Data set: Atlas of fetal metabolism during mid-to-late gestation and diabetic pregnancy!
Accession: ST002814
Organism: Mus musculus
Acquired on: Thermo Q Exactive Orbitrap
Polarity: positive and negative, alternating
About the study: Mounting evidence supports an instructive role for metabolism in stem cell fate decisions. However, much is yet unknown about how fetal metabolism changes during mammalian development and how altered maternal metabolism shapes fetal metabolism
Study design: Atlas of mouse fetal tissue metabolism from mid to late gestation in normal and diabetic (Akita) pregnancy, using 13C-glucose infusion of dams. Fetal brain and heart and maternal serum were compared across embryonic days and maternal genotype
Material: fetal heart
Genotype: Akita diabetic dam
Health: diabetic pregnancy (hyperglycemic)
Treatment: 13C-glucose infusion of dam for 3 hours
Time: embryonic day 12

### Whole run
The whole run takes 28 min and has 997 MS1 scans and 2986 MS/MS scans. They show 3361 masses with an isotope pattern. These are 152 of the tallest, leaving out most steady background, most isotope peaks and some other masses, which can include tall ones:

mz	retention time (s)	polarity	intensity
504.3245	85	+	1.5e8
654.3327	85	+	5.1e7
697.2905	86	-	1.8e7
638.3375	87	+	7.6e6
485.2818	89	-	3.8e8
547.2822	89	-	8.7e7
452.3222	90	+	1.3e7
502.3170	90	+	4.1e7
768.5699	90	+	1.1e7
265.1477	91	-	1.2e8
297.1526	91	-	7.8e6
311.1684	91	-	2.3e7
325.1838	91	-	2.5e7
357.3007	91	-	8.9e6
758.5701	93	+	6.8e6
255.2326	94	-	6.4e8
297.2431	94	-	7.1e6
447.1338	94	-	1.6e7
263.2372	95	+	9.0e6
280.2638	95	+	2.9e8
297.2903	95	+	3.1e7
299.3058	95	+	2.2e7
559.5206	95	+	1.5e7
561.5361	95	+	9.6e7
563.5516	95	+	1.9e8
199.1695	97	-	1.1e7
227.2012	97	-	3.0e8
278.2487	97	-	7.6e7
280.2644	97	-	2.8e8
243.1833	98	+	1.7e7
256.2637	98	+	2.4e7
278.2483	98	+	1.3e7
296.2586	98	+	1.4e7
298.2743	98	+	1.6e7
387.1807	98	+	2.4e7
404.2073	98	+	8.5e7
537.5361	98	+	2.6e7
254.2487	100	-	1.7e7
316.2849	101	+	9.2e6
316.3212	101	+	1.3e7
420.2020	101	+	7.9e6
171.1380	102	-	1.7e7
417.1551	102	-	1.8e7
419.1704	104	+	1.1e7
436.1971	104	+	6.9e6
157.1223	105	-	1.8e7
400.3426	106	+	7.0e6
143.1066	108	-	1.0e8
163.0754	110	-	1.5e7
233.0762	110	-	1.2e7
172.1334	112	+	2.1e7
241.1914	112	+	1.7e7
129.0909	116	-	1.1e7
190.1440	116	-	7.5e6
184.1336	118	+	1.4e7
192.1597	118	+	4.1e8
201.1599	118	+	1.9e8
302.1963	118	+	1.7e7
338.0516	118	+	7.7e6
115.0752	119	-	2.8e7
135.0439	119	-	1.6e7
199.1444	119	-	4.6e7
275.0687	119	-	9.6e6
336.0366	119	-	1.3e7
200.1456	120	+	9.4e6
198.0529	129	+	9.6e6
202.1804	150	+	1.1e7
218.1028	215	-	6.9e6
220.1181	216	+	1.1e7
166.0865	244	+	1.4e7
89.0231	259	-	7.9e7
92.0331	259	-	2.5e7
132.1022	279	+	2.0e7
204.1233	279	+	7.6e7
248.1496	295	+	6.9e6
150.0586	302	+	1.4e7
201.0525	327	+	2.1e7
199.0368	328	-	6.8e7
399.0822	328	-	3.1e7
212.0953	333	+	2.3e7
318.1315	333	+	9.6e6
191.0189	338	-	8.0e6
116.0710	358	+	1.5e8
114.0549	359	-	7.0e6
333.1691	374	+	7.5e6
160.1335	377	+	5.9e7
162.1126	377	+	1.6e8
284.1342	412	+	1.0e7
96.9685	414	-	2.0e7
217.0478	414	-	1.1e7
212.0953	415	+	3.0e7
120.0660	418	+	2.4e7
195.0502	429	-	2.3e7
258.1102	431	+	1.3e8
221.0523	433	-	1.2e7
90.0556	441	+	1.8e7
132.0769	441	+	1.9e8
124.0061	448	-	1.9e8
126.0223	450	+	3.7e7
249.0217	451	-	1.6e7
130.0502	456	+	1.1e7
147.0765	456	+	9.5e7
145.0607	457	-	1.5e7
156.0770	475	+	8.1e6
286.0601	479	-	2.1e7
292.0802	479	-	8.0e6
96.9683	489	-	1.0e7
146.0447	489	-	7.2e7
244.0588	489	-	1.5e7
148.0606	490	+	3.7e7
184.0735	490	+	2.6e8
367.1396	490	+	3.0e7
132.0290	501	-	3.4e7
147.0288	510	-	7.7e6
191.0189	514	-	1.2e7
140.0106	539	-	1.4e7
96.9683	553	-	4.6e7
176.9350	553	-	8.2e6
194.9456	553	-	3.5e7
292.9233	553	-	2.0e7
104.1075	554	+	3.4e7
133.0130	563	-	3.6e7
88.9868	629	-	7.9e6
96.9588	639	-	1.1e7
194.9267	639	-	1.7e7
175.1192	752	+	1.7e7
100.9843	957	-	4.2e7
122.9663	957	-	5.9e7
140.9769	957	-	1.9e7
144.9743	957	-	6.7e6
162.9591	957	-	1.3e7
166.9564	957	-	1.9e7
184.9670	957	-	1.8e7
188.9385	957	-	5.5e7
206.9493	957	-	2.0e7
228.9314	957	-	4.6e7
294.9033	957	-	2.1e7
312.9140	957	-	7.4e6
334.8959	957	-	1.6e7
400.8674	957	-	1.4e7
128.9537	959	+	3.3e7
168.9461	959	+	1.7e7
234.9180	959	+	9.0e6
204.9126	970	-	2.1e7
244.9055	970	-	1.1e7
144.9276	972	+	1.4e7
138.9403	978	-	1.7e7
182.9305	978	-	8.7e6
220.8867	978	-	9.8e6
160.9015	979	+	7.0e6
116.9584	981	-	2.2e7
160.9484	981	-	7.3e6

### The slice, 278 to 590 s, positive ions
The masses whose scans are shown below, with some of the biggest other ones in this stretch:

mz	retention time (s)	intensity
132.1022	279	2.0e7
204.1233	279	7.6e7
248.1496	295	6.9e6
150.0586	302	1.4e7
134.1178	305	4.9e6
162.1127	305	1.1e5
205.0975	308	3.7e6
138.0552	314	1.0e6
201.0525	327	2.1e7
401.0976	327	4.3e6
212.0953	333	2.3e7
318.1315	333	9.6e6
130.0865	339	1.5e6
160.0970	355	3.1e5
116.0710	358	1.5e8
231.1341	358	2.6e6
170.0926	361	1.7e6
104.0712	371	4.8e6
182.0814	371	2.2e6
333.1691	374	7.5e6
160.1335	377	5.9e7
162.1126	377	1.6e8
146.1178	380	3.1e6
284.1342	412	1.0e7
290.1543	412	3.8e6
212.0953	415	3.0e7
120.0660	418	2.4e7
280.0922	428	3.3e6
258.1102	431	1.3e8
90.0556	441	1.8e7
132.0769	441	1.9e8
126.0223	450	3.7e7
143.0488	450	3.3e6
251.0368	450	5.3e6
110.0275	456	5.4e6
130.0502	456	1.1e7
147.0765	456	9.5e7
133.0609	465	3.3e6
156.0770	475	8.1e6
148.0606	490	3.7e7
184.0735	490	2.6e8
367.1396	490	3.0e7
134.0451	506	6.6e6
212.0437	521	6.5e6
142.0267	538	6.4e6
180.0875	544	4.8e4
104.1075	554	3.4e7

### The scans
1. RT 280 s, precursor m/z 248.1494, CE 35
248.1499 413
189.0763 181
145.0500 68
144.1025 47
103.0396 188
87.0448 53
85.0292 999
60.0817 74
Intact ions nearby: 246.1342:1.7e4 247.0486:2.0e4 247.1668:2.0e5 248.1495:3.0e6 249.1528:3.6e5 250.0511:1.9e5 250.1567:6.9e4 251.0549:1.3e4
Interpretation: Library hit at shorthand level: CAR 4:0;O | C11H21NO5 | [M+H]+. (acylcarnitine).
Fragment ions: 248.1499 C11H22NO5+ (precursor); 189.0763 C8H13O5+ loss of C3H9N; 144.1025 C7H14NO2+ loss of C4H8O3; 103.0396 C4H7O3+ loss of C7H15NO2; 85.0292 C4H5O2+ loss of C7H17NO3; 60.0817 C3H10N+ loss of C8H12O5

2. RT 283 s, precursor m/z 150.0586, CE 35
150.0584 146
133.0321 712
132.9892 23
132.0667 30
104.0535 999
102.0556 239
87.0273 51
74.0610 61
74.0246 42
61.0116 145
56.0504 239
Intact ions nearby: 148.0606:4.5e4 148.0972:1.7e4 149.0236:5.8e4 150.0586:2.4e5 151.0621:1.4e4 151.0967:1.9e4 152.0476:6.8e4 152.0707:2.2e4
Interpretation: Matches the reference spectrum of Methionine. Formula C5H11NO2S, ion [M+H]+, structure CSCCC(N)C(=O)O.
Fragment ions: 150.0584 C5H12NO2S+ (precursor); 133.0321 C5H9O2S+ loss of NH3; 104.0535 C4H10NS+ loss of CH2O2; 102.0556 C4H8NO2+ loss of CH4S; 87.0273 C4H7S+ loss of CH5NO2; 74.0610 C3H8NO+ loss of C2H4OS; 74.0246 C2H4NO2+ loss of C3H8S; 61.0116 C2H5S+ loss of C3H7NO2; 56.0504 C3H6N+ loss of C2H6O2S

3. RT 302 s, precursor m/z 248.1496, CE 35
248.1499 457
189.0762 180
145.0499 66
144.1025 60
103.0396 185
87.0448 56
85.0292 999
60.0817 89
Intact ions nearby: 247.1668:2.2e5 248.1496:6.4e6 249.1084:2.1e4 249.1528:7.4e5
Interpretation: CAR 4:0;O, C11H21NO5, [M+H]+ (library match).
Fragment ions: 248.1499 C11H22NO5+ (precursor); 189.0762 C8H13O5+ loss of C3H9N; 144.1025 C7H14NO2+ loss of C4H8O3; 103.0396 C4H7O3+ loss of C7H15NO2; 85.0292 C4H5O2+ loss of C7H17NO3; 60.0817 C3H10N+ loss of C8H12O5

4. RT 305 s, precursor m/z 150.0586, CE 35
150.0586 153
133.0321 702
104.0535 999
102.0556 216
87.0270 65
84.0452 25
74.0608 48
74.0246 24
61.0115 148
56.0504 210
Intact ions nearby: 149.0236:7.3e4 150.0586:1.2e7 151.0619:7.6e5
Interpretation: C5H11NO2S, seen as [M+H]+. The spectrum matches Methionine, CSCCC(N)C(=O)O (MSI level 2).
Fragment ions: 150.0586 C5H12NO2S+ (precursor); 133.0321 C5H9O2S+ loss of NH3; 104.0535 C4H10NS+ loss of CH2O2; 102.0556 C4H8NO2+ loss of CH4S; 87.0270 C4H7S+ loss of CH5NO2; 84.0452 C4H6NO+; 74.0608 C3H8NO+ loss of C2H4OS; 74.0246 C2H4NO2+ loss of C3H8S; 61.0115 C2H5S+ loss of C3H7NO2; 56.0504 C3H6N+ loss of C2H6O2S

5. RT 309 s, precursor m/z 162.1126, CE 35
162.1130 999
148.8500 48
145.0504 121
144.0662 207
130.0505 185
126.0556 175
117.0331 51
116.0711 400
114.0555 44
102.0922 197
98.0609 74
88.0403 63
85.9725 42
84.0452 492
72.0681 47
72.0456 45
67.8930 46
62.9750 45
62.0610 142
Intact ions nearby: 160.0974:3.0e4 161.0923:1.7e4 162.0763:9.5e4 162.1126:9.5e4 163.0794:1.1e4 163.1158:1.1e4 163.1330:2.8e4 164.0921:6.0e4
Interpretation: Composition C7H16NO3+; not identified further. Estimated probability 0.99.
Fragment ions: 162.1130 C7H16NO3+ (precursor); 116.0711 C5H10NO2+ loss of C2H6O; 114.0555 C5H8NO2+; 102.0922 C5H12NO+ loss of C2H4O2; 98.0609 C5H8NO+; 88.0403 C3H6NO2+ loss of C4H10O; 84.0452 C4H6NO+; 72.0456 C3H6NO+ loss of C4H10O2; 62.0610 C2H8NO+ loss of C5H8O2

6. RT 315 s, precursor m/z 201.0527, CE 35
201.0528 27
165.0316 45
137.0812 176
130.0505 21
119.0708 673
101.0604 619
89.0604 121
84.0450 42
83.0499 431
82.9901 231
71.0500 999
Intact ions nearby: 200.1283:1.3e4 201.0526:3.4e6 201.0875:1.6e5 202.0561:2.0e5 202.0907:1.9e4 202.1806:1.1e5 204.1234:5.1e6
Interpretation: Likely OCC(CO)(CO)COP(O)O (C5H13O6P, [M+H]+). Estimated probability 0.72.
Structure candidates for C5H13O6P [M+H]+, most likely first: OCC(CO)(CO)COP(O)O 0.72; something else 0.28
Fragment ions: 201.0528 C5H14O6P+ (precursor); 165.0316 C5H10O4P+ loss of 2 H2O; 119.0708 C5H11O3+ (piece *CC(CO)(CO)CO); 101.0604 C5H9O2+; 89.0604 C4H9O2+ loss of CH5O4P; 83.0499 C5H7O+; 82.9901 H4O3P+ loss of C5H10O3; 71.0500 C4H7O+

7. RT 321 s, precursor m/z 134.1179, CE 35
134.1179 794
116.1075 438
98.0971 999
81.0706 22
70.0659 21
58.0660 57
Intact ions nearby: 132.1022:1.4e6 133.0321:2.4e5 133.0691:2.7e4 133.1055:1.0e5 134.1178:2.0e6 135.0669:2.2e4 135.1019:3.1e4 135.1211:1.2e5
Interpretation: [M+H]+ of Diisopropanolamine (C6H15NO2); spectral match. CC(O)CNCC(C)O.
Fragment ions: 134.1179 C6H16NO2+ (precursor); 116.1075 C6H14NO+ loss of H2O; 98.0971 C6H12N+ loss of 2 H2O; 81.0706 C6H9+ loss of 2 H2O + NH3; 70.0659 C4H8N+; 58.0660 C3H8N+ loss of C3H8O2

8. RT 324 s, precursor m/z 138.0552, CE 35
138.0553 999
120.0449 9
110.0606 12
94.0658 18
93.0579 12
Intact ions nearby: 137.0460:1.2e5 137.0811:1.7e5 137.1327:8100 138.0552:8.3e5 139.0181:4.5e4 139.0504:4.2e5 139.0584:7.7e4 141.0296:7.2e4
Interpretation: Composition C7H8NO2+; not identified further. Estimated probability 1.00.
Fragment ions: 138.0553 C7H8NO2+ (precursor); 120.0449 C7H6NO+ loss of H2O; 110.0606 C6H8NO+ loss of CO; 94.0658 C6H8N+ loss of CO2; 93.0579 C6H7N+•

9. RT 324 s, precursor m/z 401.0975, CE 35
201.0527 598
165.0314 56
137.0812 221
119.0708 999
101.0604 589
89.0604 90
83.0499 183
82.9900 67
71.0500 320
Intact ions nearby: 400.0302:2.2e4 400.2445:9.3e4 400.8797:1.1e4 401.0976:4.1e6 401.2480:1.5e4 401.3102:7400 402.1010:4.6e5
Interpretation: Comes out with scan 6, and the two masses fit one molecule, C5H13O6P, as [M+H]+ there and [2M+H]+ here. So this ion is probably C10H27O12P2+.
Fragment ions: 201.0527 C5H14O6P+; 165.0314 C5H10O4P+; 137.0812 C5H13O4+; 119.0708 C5H11O3+; 101.0604 C5H9O2+; 89.0604 C4H9O2+; 83.0499 C5H7O+; 82.9900 H4O3P+; 71.0500 C4H7O+

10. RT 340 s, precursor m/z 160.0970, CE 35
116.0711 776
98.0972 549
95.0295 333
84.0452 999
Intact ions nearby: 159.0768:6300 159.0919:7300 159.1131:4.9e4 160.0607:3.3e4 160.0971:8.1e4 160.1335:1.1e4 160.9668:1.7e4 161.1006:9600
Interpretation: Composition C7H14NO3+; not identified further. Estimated probability 0.96.
Fragment ions: 116.0711 C5H10NO2+ loss of C2H4O; 98.0972 C6H12N+ loss of CH2O3; 84.0452 C4H6NO+ loss of C3H8O2

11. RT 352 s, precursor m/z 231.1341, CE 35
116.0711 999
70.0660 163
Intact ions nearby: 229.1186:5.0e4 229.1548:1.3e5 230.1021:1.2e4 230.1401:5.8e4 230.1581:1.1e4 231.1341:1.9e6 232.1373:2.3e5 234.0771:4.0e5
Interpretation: Composition C10H19N2O4+; not identified further. Estimated probability 1.00. Likely class: Carboxylic acids and derivatives.
Fragment ions: 116.0711 C5H10NO2+ loss of C5H9NO2; 70.0660 C4H8N+ loss of C6H11NO4

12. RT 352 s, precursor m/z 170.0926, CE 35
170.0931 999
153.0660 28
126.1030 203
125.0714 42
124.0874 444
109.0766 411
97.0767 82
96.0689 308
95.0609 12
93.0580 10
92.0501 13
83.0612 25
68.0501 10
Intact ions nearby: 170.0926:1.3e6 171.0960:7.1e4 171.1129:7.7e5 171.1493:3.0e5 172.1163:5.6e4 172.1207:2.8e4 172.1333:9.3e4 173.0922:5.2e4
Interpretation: C7H11N3O2, seen as [M+H]+. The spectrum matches 3-methylhistidine, Cn1cncc1CC(N)C(=O)O (MSI level 2). Could also be 1-Methyl-L-histidine (Cn1cnc(CC(N)C(=O)O)c1).
Fragment ions: 170.0931 C7H12N3O2+ (precursor); 153.0660 C7H9N2O2+ loss of NH3; 126.1030 C6H12N3+ loss of CO2; 125.0714 C6H9N2O+ loss of CH3NO; 124.0874 C6H10N3+ loss of CH2O2; 109.0766 C6H9N2+ loss of CH3NO2; 97.0767 C5H9N2+ loss of C2H3NO2; 95.0609 C5H7N2+ loss of C2H5NO2; 83.0612 C4H7N2+ loss of C3H5NO2; 68.0501 C4H6N+ loss of C3H6N2O2

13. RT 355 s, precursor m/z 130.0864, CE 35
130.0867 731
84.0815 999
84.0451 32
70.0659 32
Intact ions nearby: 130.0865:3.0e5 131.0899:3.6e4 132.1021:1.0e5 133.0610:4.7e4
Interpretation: C6H12NO2+; most likely C6H11NO2 as [M+H]+. No structure assigned. Estimated probability 0.98. Likely class: Carboxylic acids and derivatives.
Structure candidates for C6H11NO2 [M+H]+, most likely first: Pipecolic acid, O=C(O)C1CCCCN1 0.31; something else 0.69
Fragment ions: 130.0867 C6H12NO2+ (precursor); 84.0815 C5H10N+ loss of CH2O2

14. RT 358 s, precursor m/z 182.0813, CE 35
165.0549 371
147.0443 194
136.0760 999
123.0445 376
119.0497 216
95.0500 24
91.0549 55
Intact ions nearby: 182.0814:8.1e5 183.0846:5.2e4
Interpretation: [M+H]+, C9H11NO3, NC(Cc1ccc(O)cc1)C(=O)O, Tyrosine [level 2].
Fragment ions: 165.0549 C9H9O3+ loss of NH3; 147.0443 C9H7O2+ loss of H2O + NH3; 136.0760 C8H10NO+ loss of CH2O2; 123.0445 C7H7O2+ loss of C2H5NO; 119.0497 C8H7O+ loss of CH5NO2; 95.0500 C6H7O+ loss of C3H5NO2; 91.0549 C7H7+ loss of C2H5NO3

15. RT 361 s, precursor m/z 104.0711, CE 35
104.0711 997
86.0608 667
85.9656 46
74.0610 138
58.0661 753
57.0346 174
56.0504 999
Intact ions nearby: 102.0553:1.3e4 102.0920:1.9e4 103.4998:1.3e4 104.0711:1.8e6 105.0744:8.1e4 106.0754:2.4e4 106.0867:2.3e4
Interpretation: C4H10NO2+; most likely C4H9NO2 as [M+H]+. No structure assigned. Estimated probability 0.87.
Fragment ions: 104.0711 C4H10NO2+ (precursor); 86.0608 C4H8NO+ loss of H2O; 74.0610 C3H8NO+ loss of CH2O; 58.0661 C3H8N+ loss of CH2O2; 57.0346 C3H5O+ loss of CH5NO; 56.0504 C3H6N+ loss of CH4O2

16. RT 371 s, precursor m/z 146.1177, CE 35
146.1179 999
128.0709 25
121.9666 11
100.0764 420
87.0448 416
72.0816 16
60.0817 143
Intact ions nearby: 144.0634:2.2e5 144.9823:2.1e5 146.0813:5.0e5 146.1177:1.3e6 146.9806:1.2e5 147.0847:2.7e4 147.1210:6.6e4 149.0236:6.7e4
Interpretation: Composition C7H16NO2+; not identified further. Estimated probability 1.00.
Structure candidates for C7H16NO2 [M]+, most likely first: Acetylcholine, CC(=O)OCC[N+](C)(C)C 0.42; Deoxycarnitine, C[N+](C)(C)CCCC(=O)O 0.13; something else 0.45
Fragment ions: 146.1179 C7H16NO2+ (precursor); 100.0764 C5H10NO+ loss of C2H6O; 87.0448 C4H7O2+ loss of C3H9N; 60.0817 C3H10N+ loss of C4H6O2

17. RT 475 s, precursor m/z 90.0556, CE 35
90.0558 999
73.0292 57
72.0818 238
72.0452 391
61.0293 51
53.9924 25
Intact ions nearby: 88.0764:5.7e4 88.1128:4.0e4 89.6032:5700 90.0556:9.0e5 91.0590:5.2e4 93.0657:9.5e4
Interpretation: Composition C3H8NO2+; not identified further. May be an in-source fragment. Estimated probability 0.92.
Fragment ions: 90.0558 C3H8NO2+ (precursor); 73.0292 C3H5O2+ loss of NH3; 72.0452 C3H6NO+ loss of H2O; 61.0293 C2H5O2+ loss of CH3N

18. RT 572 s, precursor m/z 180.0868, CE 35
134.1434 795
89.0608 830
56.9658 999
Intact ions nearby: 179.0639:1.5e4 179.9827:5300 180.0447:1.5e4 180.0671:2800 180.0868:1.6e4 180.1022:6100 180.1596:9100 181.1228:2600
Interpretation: Best ion formula, uncertain: C6H14NO5+. A better scan would help confirm this. The spectrum may be mixed.

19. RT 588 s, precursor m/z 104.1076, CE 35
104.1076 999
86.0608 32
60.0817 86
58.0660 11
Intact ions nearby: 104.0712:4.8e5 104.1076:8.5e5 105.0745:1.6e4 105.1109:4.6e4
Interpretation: Likely Choline, C[N+](C)(C)CCO (C5H14NO, [M]+). Estimated probability 0.89. Likely class: Organonitrogen compounds.
Structure candidates for C5H14NO [M]+, most likely first: Choline, C[N+](C)(C)CCO 0.89; something else 0.11
Fragment ions: 104.1076 C5H14NO+ (precursor); 60.0817 C3H10N+ protonated trimethylamine; 58.0660 C3H8N+ dimethyliminium

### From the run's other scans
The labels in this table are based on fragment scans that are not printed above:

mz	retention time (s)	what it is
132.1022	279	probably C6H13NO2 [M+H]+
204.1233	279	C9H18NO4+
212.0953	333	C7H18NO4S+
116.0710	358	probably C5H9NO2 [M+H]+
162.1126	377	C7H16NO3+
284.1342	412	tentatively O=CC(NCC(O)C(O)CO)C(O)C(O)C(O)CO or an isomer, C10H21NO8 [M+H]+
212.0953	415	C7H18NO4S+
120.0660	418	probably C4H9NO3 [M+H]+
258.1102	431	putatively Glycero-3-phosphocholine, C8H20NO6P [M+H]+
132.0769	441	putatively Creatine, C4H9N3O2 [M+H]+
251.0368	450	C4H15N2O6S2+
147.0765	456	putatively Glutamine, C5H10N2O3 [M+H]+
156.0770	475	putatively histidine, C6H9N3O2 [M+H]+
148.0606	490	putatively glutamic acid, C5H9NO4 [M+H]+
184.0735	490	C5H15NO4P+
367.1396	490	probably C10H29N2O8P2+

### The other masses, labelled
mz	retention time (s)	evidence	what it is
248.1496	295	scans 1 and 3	putatively CAR 4:0;O, C11H21NO5 [M+H]+
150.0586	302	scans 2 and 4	putatively Methionine, C5H11NO2S [M+H]+
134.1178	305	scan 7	putatively Diisopropanolamine, C6H15NO2 [M+H]+, usually a lab contaminant
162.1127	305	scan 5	C7H16NO3+
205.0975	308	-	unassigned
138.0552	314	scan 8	C7H8NO2+
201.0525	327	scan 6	likely OCC(CO)(CO)COP(O)O, C5H13O6P [M+H]+, usually a lab contaminant
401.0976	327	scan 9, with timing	probably [2M+H]+ of the molecule that gives 201.0525 (likely OCC(CO)(CO)COP(O)O), usually a lab contaminant
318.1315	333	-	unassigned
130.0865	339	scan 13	probably C6H11NO2 [M+H]+
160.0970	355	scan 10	C7H14NO3+
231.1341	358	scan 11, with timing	probably [2M+H]+ of the molecule that gives 116.0710 (C5H9NO2)
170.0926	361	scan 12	putatively 3-methylhistidine or an isomer, C7H11N3O2 [M+H]+
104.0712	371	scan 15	probably C4H9NO2 [M+H]+
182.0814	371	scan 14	putatively Tyrosine, C9H11NO3 [M+H]+
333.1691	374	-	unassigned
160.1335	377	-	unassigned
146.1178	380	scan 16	C7H16NO2+
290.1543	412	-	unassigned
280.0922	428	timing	probably [M+Na]+ of the molecule that gives 258.1102 (putatively Glycero-3-phosphocholine)
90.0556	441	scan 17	C3H8NO2+
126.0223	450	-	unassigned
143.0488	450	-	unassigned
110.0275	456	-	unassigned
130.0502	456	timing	probably [M+H-NH3]+ of the molecule that gives 147.0765 (putatively Glutamine)
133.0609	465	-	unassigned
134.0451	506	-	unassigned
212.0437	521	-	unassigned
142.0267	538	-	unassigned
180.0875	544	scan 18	tentatively C6H14NO5+ (the spectrum may be mixed)
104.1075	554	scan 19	likely Choline, C5H14NO [M]+

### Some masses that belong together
- At 327 s, 2 masses probably come from one molecule, likely OCC(CO)(CO)COP(O)O (C5H13O6P), usually a lab contaminant: 201.0525 [M+H]+ and 401.0976 [2M+H]+.
- At 358 s, 2 masses probably come from one molecule, C5H9NO2: 116.0710 [M+H]+ and 231.1341 [2M+H]+.
- At 431 s, 2 masses probably come from one molecule, putatively Glycero-3-phosphocholine (C8H20NO6P): 258.1102 [M+H]+ and 280.0922 [M+Na]+.
- At 456 s, 2 masses probably come from one molecule, putatively Glutamine (C5H10N2O3): 147.0765 [M+H]+ and 130.0502 [M+H-NH3]+.